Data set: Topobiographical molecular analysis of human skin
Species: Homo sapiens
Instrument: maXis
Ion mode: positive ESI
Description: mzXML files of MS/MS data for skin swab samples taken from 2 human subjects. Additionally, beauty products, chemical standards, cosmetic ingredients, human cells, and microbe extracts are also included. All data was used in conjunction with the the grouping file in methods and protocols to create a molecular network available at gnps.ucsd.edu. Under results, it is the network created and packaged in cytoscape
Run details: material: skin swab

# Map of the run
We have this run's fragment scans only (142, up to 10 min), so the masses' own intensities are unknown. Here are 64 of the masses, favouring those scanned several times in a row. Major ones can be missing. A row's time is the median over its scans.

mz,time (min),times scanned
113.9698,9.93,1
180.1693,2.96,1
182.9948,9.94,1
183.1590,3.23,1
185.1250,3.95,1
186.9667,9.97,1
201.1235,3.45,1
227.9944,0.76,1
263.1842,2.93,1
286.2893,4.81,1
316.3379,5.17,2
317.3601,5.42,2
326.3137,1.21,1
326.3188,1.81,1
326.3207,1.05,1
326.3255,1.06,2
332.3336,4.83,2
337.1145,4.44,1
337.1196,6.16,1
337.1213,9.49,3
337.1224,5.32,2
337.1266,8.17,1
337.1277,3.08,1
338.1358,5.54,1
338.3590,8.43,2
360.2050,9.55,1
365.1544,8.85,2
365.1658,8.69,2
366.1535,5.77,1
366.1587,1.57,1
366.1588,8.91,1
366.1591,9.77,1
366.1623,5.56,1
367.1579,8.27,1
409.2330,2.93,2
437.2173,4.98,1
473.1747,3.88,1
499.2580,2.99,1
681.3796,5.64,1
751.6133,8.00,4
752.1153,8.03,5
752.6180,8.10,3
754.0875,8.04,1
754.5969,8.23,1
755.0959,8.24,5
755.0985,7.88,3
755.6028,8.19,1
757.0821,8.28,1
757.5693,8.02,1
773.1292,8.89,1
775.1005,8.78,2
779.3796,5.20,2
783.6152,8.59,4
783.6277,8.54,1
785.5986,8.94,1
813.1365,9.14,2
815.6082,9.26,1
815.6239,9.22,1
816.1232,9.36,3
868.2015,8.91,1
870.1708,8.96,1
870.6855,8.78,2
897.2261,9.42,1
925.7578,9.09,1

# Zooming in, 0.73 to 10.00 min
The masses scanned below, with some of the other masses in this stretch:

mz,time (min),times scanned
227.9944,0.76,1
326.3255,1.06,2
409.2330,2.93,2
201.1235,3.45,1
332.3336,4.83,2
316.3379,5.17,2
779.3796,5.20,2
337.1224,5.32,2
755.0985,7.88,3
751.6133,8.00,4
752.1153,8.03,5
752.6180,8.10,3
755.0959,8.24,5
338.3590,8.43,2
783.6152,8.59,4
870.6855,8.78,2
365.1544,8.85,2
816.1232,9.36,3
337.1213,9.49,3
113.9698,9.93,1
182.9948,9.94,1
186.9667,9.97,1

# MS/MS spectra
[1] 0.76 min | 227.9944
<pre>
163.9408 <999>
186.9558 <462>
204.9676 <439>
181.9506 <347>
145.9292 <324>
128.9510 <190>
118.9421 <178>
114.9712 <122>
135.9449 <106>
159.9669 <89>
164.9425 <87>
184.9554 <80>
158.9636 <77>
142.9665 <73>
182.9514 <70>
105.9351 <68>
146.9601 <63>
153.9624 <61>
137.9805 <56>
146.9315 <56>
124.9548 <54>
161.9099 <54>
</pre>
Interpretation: Likely inorganic or metal-containing ion.

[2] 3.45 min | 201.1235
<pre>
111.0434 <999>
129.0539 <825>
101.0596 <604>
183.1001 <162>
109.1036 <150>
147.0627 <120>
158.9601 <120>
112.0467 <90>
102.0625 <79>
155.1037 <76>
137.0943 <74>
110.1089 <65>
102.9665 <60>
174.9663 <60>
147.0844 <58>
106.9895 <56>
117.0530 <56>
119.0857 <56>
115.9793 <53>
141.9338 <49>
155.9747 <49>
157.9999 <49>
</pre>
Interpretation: Best ion formula, uncertain: C9H17N2O3+.
Peak formulas, by exact mass:
- 101.0596 C5H9O2+
- 111.0434 C6H7O2+
- 117.0530 C5H9O3+
- 129.0539 C6H9O3+

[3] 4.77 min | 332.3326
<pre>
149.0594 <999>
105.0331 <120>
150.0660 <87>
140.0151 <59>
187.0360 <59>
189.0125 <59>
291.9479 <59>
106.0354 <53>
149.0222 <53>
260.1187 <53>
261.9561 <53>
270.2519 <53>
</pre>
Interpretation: Best ion formula, uncertain: C23H42N+. Some main peaks are unassigned, so the spectrum may be mixed.

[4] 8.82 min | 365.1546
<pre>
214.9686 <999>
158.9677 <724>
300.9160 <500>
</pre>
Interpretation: Best ion formula, uncertain: C17H30ClO4S+.

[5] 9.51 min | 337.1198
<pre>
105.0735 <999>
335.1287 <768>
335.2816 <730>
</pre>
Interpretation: Best ion formula, uncertain: C16H23ClNaO4+. Another ion of the same compound would help confirm this.

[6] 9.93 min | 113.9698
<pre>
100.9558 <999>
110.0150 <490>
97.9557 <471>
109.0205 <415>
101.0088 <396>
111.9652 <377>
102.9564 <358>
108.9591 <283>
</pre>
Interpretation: Likely inorganic or metal-containing ion.

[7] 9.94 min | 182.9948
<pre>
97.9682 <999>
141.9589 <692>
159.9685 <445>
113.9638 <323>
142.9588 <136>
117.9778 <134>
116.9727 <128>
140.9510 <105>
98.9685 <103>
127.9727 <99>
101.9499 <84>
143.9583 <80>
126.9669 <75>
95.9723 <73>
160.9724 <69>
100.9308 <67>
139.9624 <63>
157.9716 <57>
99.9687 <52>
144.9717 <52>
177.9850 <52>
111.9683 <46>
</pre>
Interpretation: Likely inorganic or metal-containing ion.

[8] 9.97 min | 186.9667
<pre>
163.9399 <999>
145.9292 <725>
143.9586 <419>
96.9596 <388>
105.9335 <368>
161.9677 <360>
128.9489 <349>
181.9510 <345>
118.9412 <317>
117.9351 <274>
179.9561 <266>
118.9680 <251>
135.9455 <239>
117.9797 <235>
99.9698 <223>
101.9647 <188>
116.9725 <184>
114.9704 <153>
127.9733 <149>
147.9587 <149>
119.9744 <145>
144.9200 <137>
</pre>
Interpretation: Likely inorganic or metal-containing ion.

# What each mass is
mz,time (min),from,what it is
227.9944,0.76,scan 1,probably an inorganic or metal-containing ion
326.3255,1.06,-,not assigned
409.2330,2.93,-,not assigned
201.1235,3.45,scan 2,tentatively C9H17N2O3+
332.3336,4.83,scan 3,tentatively C23H42N+ (the spectrum may be mixed)
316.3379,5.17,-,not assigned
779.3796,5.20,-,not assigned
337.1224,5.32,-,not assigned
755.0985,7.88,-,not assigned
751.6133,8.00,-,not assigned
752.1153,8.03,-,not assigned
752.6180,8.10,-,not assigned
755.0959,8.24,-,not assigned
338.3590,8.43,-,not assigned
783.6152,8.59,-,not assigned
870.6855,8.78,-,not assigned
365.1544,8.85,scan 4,tentatively C17H30ClO4S+
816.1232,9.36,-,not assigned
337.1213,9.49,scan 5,tentatively C16H23ClNaO4+
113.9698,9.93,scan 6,probably an inorganic or metal-containing ion
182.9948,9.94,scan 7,probably an inorganic or metal-containing ion
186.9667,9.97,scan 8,probably an inorganic or metal-containing ion